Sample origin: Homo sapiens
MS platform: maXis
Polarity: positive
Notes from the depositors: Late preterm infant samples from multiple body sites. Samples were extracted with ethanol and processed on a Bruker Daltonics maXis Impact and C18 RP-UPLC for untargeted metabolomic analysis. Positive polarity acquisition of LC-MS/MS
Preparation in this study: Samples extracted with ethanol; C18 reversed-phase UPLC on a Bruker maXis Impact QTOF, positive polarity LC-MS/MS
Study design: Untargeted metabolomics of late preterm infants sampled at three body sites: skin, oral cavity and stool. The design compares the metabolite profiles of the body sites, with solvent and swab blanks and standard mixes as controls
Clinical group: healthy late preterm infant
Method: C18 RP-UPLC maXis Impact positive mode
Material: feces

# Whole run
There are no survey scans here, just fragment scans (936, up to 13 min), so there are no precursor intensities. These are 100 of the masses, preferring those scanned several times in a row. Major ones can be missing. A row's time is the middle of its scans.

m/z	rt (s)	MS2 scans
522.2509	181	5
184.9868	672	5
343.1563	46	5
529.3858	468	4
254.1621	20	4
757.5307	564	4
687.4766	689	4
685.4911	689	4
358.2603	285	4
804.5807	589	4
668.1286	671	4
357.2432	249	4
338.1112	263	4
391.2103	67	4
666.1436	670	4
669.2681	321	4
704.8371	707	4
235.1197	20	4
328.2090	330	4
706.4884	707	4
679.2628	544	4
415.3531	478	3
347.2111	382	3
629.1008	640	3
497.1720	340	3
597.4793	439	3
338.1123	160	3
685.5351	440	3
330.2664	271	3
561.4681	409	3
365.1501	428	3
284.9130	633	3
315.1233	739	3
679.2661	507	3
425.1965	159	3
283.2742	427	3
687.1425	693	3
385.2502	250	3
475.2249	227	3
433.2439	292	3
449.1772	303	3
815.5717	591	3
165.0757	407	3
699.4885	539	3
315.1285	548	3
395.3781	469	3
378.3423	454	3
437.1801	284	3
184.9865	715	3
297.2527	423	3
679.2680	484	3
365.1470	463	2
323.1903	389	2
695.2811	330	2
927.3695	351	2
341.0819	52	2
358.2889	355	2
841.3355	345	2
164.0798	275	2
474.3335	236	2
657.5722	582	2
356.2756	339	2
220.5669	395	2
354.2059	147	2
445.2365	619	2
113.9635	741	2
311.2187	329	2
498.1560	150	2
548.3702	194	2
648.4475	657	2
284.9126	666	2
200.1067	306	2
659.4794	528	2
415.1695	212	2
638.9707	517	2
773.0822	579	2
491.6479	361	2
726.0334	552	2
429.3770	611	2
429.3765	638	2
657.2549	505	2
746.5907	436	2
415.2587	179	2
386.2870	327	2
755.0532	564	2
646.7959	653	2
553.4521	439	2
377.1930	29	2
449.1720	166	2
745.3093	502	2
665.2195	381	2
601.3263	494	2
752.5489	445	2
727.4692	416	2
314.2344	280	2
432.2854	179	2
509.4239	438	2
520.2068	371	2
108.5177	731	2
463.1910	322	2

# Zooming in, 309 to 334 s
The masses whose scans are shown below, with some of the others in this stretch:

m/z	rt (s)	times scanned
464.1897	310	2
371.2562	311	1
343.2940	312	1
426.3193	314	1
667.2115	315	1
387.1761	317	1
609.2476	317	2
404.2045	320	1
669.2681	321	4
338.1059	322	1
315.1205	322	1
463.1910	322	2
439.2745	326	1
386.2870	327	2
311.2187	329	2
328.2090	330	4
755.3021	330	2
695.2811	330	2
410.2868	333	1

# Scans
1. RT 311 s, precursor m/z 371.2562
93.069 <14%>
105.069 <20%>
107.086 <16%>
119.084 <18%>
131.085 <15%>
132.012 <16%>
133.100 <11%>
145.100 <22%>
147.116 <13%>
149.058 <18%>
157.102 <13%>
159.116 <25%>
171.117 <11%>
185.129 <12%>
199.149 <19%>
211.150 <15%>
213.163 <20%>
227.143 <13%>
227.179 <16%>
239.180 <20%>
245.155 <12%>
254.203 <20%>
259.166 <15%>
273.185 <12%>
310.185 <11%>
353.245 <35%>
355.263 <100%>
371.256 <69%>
Ion formula probably C24H35O3+. Estimated probability 0.79.
Peak formulas, by exact mass: 371.256 = C24H35O3+ precursor | 353.245 = C24H33O2+ (loss of H2O) | 273.185 = C18H25O2+ (loss of C6H10O) | 245.155 = C16H21O2+ (loss of C8H14O) | 239.180 = C18H23+ (loss of C6H12O3) | 227.179 = C17H23+ (loss of C7H12O3) | 227.143 = C16H19O+ (loss of C8H16O2) | 213.163 = C16H21+ (loss of C8H14O3) | 211.150 = C16H19+ (loss of C8H16O3) | 199.149 = C15H19+ (loss of C9H16O3) | 171.117 = C13H15+ | 159.116 = C12H15+ | 157.102 = C12H13+ | 149.058 = C9H9O2+ | 147.116 = C11H15+ | 131.085 = C10H11+ | 119.084 = C9H11+ | 107.086 = C8H11+ | 105.069 = C8H9+ | 93.069 = C7H9+

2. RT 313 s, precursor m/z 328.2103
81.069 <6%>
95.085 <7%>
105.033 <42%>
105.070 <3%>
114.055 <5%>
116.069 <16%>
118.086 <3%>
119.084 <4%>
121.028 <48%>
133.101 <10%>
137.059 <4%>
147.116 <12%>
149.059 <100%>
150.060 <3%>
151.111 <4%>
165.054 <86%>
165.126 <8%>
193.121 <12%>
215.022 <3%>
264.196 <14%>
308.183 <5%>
Likely formula C17H26O5 ([M+NH4]+, ion C17H30NO5+). Estimated probability 0.77.
Peak formulas, by exact mass: 264.196 = C16H26NO2+ (loss of CH2O2 + H2O) | 193.121 = C12H17O2+ (loss of C5H13NO3) | 165.054 = C9H9O3+ | 151.111 = C10H15O+ (loss of C7H15NO4) | 149.059 = C9H9O2+ | 147.116 = C11H15+ (loss of C6H15NO5) | 137.059 = C8H9O2+ (loss of C9H21NO3) | 133.101 = C10H13+ (loss of C7H17NO5) | 121.028 = C7H5O2+ | 105.033 = C7H5O+ | 95.085 = C7H11+ | 81.069 = C6H9+

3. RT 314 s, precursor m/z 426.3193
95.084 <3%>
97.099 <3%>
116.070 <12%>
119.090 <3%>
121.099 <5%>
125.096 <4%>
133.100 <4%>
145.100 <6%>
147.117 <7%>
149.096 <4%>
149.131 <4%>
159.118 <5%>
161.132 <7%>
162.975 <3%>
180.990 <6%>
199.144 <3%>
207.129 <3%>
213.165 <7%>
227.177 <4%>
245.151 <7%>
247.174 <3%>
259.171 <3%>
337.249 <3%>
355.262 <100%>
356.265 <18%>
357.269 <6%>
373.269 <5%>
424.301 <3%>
Ion formula probably C24H44NO5+. Estimated probability 0.89. Class: Steroids and steroid derivatives. A better scan would help confirm this.
Peak formulas, by exact mass: 355.262 = C24H35O2+ | 213.165 = C16H21+ | 161.132 = C12H17+ | 159.118 = C12H15+ | 149.131 = C11H17+ | 147.117 = C11H15+ | 145.100 = C11H13+ | 133.100 = C10H13+

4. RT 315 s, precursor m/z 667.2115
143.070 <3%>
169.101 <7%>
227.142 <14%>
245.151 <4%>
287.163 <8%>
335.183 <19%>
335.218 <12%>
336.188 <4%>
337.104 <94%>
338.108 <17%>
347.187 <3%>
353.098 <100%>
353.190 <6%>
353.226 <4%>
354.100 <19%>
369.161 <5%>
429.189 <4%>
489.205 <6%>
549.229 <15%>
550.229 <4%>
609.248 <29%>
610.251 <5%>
Formula candidates: C28H35N4O15+, score 0.09.

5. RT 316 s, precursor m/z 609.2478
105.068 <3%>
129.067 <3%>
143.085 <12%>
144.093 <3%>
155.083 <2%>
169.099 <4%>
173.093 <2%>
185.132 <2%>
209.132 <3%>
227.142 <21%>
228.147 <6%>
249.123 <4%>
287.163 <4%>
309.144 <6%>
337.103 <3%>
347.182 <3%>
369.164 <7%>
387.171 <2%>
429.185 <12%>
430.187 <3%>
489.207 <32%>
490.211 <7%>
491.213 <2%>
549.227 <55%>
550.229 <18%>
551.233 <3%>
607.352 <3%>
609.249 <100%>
Likely formula C28H42O13 ([M+Na]+, ion C28H42NaO13+). A better scan would help confirm this. Estimated probability 0.90.
Peak formulas, by exact mass: 609.249 = C28H42NaO13+ precursor | 549.227 = C26H38NaO11+ (loss of C2H4O2) | 489.207 = C24H34NaO9+ (loss of C4H8O4) | 429.185 = C22H30NaO7+ (loss of C6H12O6) | 309.144 = C18H22NaO3+ | 249.123 = C16H18NaO+ | 143.085 = C11H11+

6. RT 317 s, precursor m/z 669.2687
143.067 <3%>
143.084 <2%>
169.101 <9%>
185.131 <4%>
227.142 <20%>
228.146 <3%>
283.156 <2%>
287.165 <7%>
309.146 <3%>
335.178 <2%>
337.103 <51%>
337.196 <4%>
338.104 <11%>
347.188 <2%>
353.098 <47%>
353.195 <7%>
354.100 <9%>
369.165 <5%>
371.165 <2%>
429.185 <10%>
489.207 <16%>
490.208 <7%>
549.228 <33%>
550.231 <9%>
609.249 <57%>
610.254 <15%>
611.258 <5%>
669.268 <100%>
Ion formula probably C30H46NaO15+. Estimated probability 0.69.
Peak formulas, by exact mass: 669.268 = C30H46NaO15+ precursor | 609.249 = C28H42NaO13+ (loss of C2H4O2) | 549.228 = C26H38NaO11+ (loss of C4H8O4) | 489.207 = C24H34NaO9+ (loss of C6H12O6) | 429.185 = C22H30NaO7+ | 371.165 = C16H28NaO8+ | 369.165 = C20H26NaO5+ | 309.146 = C18H22NaO3+ | 143.067 = C5H12NaO3+

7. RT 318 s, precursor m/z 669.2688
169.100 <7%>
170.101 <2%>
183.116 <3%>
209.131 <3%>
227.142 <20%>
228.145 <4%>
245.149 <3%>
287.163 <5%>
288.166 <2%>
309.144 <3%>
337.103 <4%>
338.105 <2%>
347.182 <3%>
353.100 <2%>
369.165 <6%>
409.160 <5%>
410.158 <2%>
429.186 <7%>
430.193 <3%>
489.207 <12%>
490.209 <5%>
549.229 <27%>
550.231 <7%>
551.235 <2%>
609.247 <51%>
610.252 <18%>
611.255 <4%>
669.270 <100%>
Ion formula probably C30H46NaO15+. A better scan would help confirm this. Estimated probability 0.70.
Peak formulas, by exact mass: 669.270 = C30H46NaO15+ precursor | 609.247 = C28H42NaO13+ (loss of C2H4O2) | 489.207 = C24H34NaO9+ (loss of C6H12O6) | 429.186 = C22H30NaO7+ | 409.160 = C13H29O14+ | 369.165 = C20H26NaO5+ | 309.144 = C18H22NaO3+

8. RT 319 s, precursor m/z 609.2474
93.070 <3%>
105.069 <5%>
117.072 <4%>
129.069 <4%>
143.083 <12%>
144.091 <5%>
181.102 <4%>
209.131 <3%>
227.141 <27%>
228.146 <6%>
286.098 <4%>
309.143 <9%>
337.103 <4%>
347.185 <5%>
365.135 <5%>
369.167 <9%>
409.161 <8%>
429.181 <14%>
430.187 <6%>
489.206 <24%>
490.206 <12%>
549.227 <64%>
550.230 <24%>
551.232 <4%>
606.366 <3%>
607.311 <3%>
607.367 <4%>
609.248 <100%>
Likely formula C28H42O13 ([M+Na]+, ion C28H42NaO13+). A better scan would help confirm this. Estimated probability 0.89.
Peak formulas, by exact mass: 609.248 = C28H42NaO13+ precursor | 549.227 = C26H38NaO11+ (loss of C2H4O2) | 489.206 = C24H34NaO9+ (loss of C4H8O4) | 429.181 = C20H29O10+ (loss of C8H13NaO3) | 369.167 = C20H26NaO5+ | 181.102 = C14H13+ | 117.072 = C9H9+ | 93.070 = C7H9+

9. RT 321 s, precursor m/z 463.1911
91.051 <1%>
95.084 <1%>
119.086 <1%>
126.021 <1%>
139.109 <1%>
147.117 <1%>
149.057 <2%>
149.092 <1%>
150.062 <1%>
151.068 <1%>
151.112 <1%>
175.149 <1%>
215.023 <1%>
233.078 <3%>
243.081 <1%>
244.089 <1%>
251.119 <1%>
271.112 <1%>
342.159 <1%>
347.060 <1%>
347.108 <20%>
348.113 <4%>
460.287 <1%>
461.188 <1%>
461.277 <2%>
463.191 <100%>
Likely formula C22H32O9 ([M+Na]+, ion C22H32NaO9+). Estimated probability 0.84.
Peak formulas, by exact mass: 463.191 = C22H32NaO9+ precursor | 347.108 = C16H20NaO7+ (loss of C6H12O2) | 233.078 = C11H14NaO4+ | 149.057 = C7H10NaO2+ | 147.117 = C11H15+ | 139.109 = C7H16NaO+

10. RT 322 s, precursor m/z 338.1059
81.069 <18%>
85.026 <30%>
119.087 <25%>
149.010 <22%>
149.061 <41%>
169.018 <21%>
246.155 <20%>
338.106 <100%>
[M+Na]+ of C18H18O5; best candidate, uncertain: Diethylene glycol dibenzoate, O=C(OCCOCCOC(=O)c1ccccc1)c1ccccc1. The selected precursor is its M+1 isotope peak. Estimated probability 0.58.

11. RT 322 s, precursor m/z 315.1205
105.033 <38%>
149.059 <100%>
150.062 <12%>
[M+H]+ of C18H18O5, probably Diethylene glycol dibenzoate, O=C(OCCOCCOC(=O)c1ccccc1)c1ccccc1. A better scan would help confirm this. Estimated probability 0.82.
Peak formulas, by exact mass: 149.059 = C9H9O2+ (piece *CCOC(=O)c1ccccc1) | 105.033 = C7H5O+ benzoyl
Possible structures for C18H18O5 [M+H]+ (probability): 0.82 Diethylene glycol dibenzoate, O=C(OCCOCCOC(=O)c1ccccc1)c1ccccc1 | 0.18 other

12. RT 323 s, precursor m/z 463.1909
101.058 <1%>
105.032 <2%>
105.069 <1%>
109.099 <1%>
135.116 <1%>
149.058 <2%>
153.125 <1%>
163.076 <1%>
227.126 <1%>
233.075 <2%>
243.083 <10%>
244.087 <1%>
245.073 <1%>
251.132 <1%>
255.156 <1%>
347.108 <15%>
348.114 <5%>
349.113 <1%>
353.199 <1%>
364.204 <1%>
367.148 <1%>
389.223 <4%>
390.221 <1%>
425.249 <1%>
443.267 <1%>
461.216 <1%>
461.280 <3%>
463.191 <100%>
Likely formula C22H32O9 ([M+Na]+, ion C22H32NaO9+). A better scan would help confirm this. Estimated probability 0.83.
Peak formulas, by exact mass: 463.191 = C22H32NaO9+ precursor | 353.199 = C19H29O6+ (loss of C3H3NaO3) | 347.108 = C16H20NaO7+ (loss of C6H12O2) | 255.156 = C12H24NaO4+ | 163.076 = C10H11O2+ | 153.125 = C8H18NaO+ | 149.058 = C7H10NaO2+

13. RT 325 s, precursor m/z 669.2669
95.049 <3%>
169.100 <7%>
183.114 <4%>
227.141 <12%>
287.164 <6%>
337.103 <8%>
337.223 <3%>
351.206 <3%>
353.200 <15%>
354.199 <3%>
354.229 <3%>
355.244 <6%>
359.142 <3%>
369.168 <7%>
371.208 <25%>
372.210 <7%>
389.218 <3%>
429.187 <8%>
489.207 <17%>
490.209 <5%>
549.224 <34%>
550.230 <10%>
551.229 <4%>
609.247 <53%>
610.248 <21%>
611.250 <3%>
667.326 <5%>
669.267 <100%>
Ion formula probably C30H46NaO15+. A better scan would help confirm this. Estimated probability 0.71.
Peak formulas, by exact mass: 669.267 = C30H46NaO15+ precursor | 609.247 = C28H42NaO13+ (loss of C2H4O2) | 549.224 = C24H37O14+ (loss of C6H9NaO) | 489.207 = C24H34NaO9+ (loss of C6H12O6) | 429.187 = C22H30NaO7+ | 369.168 = C20H26NaO5+ | 353.200 = C19H29O6+ | 337.223 = C16H33O7+ | 95.049 = C6H7O+

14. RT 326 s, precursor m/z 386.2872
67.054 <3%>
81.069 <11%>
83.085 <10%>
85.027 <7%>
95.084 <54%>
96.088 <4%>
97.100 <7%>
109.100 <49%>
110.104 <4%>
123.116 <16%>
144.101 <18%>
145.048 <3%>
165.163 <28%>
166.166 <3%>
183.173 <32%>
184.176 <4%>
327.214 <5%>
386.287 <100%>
Likely formula C21H39NO5 ([M+H]+, ion C21H40NO5+). Estimated probability 0.85.
Peak formulas, by exact mass: 386.287 = C21H40NO5+ precursor | 327.214 = C18H31O5+ (loss of C3H9N) | 183.173 = C12H23O+ | 165.163 = C12H21+ | 145.048 = C6H9O4+ | 144.101 = C7H14NO2+ | 123.116 = C9H15+ | 109.100 = C8H13+ | 97.100 = C7H13+ | 95.084 = C7H11+ | 85.027 = C4H5O2+ | 83.085 = C6H11+ | 81.069 = C6H9+ | 67.054 = C5H7+

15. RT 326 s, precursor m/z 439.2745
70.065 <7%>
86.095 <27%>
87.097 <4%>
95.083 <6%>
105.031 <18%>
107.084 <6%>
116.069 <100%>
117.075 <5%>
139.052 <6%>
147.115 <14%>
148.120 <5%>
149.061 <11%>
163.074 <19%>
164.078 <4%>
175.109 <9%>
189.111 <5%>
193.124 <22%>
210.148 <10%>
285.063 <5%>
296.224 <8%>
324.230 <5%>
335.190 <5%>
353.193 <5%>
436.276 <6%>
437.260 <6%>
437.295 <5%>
Low-mass fragments fit 116.069 C5H10NO2+, 86.095 C5H12N+, 70.065 C4H8N+.

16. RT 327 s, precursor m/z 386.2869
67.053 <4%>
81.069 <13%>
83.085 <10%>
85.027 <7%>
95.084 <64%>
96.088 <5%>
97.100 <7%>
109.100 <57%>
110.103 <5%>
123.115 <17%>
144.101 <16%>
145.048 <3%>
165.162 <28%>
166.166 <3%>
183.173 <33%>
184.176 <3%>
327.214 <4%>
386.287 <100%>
Likely formula C21H39NO5 ([M+H]+, ion C21H40NO5+). Estimated probability 0.85.
Peak formulas, by exact mass: 386.287 = C21H40NO5+ precursor | 327.214 = C18H31O5+ (loss of C3H9N) | 183.173 = C12H23O+ | 165.162 = C12H21+ | 145.048 = C6H9O4+ | 144.101 = C7H14NO2+ | 123.115 = C9H15+ | 109.100 = C8H13+ | 97.100 = C7H13+ | 95.084 = C7H11+ | 85.027 = C4H5O2+ | 83.085 = C6H11+ | 81.069 = C6H9+ | 67.053 = C5H7+

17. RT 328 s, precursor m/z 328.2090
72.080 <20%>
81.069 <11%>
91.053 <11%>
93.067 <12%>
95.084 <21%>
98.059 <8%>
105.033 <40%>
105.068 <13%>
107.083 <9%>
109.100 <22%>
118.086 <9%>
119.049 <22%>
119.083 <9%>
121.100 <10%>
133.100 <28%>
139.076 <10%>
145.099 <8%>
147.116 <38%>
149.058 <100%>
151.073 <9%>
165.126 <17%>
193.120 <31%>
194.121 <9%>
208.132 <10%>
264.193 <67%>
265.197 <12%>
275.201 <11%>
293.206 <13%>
Composition C17H30NO5+; not identified further. A better scan would help confirm this. Estimated probability 0.93.
Peak formulas, by exact mass: 208.132 = C12H18NO2+ (loss of C5H12O3) | 165.126 = C11H17O+ (loss of C6H13NO4) | 149.058 = C9H9O2+ | 147.116 = C11H15+ (loss of C6H15NO5) | 139.076 = C8H11O2+ (loss of C9H19NO3) | 133.100 = C10H13+ (loss of C7H17NO5) | 121.100 = C9H13+ | 119.049 = C8H7O+ | 118.086 = C5H12NO2+ | 109.100 = C8H13+ | 105.033 = C7H5O+ | 98.059 = C5H8NO+ | 95.084 = C7H11+ | 91.053 = C7H7+ | 81.069 = C6H9+ | 72.080 = C4H10N+

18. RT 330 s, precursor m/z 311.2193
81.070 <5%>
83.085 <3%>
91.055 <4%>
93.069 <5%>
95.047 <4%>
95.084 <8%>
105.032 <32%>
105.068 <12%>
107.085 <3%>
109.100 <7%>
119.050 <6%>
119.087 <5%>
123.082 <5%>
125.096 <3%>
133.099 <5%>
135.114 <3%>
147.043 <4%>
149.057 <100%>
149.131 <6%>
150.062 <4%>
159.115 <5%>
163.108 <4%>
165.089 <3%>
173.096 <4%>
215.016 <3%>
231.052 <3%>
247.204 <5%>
Composition C18H31O4+; not identified further. A better scan would help confirm this. Some main peaks are unassigned, so the spectrum may be mixed.

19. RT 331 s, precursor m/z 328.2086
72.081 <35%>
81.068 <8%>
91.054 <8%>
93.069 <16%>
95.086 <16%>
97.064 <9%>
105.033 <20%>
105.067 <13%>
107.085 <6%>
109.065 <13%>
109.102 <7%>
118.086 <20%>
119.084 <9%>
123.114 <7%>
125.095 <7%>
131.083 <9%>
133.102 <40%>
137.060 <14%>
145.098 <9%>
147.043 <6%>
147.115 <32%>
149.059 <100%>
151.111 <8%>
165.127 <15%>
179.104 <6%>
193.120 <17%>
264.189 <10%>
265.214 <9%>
Composition C17H30NO5+; not identified further. A better scan would help confirm this. Estimated probability 0.96.
Peak formulas, by exact mass: 165.127 = C11H17O+ (loss of C6H13NO4) | 151.111 = C10H15O+ (loss of C7H15NO4) | 149.059 = C9H9O2+ | 147.043 = C9H7O2+ | 137.060 = C8H9O2+ (loss of C9H21NO3) | 133.102 = C10H13+ (loss of C7H17NO5) | 125.095 = C8H13O+ | 118.086 = C5H12NO2+ | 109.102 = C8H13+ | 109.065 = C7H9O+ | 107.085 = C8H11+ | 105.033 = C7H5O+ | 97.064 = C6H9O+ | 95.086 = C7H11+ | 93.069 = C7H9+ | 91.054 = C7H7+ | 72.081 = C4H10N+

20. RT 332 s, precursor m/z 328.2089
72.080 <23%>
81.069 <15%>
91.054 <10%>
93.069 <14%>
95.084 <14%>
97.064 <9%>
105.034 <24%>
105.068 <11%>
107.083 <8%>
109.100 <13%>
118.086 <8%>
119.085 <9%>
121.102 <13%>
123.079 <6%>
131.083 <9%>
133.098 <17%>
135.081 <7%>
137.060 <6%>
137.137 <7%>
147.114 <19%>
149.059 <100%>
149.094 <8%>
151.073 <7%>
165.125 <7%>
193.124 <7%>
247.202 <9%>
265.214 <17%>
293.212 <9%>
Composition C17H30NO5+; not identified further. A better scan would help confirm this. Estimated probability 0.94.
Peak formulas, by exact mass: 193.124 = C12H17O2+ (loss of C5H13NO3) | 149.059 = C9H9O2+ | 137.060 = C8H9O2+ (loss of C9H21NO3) | 135.081 = C9H11O+ (loss of C8H19NO4) | 123.079 = C8H11O+ | 121.102 = C9H13+ | 119.085 = C9H11+ | 118.086 = C5H12NO2+ | 109.100 = C8H13+ | 105.034 = C7H5O+ | 97.064 = C6H9O+ | 95.084 = C7H11+ | 93.069 = C7H9+ | 91.054 = C7H7+ | 81.069 = C6H9+ | 72.080 = C4H10N+

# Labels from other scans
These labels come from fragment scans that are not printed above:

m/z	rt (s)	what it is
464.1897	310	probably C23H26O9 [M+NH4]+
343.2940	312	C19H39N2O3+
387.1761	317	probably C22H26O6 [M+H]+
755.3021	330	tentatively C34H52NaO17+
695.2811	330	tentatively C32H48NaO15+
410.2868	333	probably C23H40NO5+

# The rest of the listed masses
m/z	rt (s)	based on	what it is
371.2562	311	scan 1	tentatively C24H35O3+
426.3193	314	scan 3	tentatively C24H44NO5+
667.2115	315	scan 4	unknown
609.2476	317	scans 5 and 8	probably C28H42O13 [M+Na]+
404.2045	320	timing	probably [M+NH4]+ of the molecule that gives 387.1761 (C22H26O6)
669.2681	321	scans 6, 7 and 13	tentatively C30H46NaO15+
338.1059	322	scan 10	perhaps an isotope peak of C18H18NaO5+
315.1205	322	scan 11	likely Diethylene glycol dibenzoate, C18H18O5 [M+H]+, usually a lab contaminant
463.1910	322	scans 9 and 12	probably C22H32O9 [M+Na]+
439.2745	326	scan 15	unknown
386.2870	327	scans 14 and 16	probably C21H39NO5 [M+H]+
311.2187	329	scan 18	probably C18H31O4+ (the spectrum may be mixed)
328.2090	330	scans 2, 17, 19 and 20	probably C17H26O5 [M+NH4]+

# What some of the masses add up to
- At 317 s, 2 masses probably come from one molecule, C22H26O6: 387.1761 [M+H]+ and 404.2045 [M+NH4]+.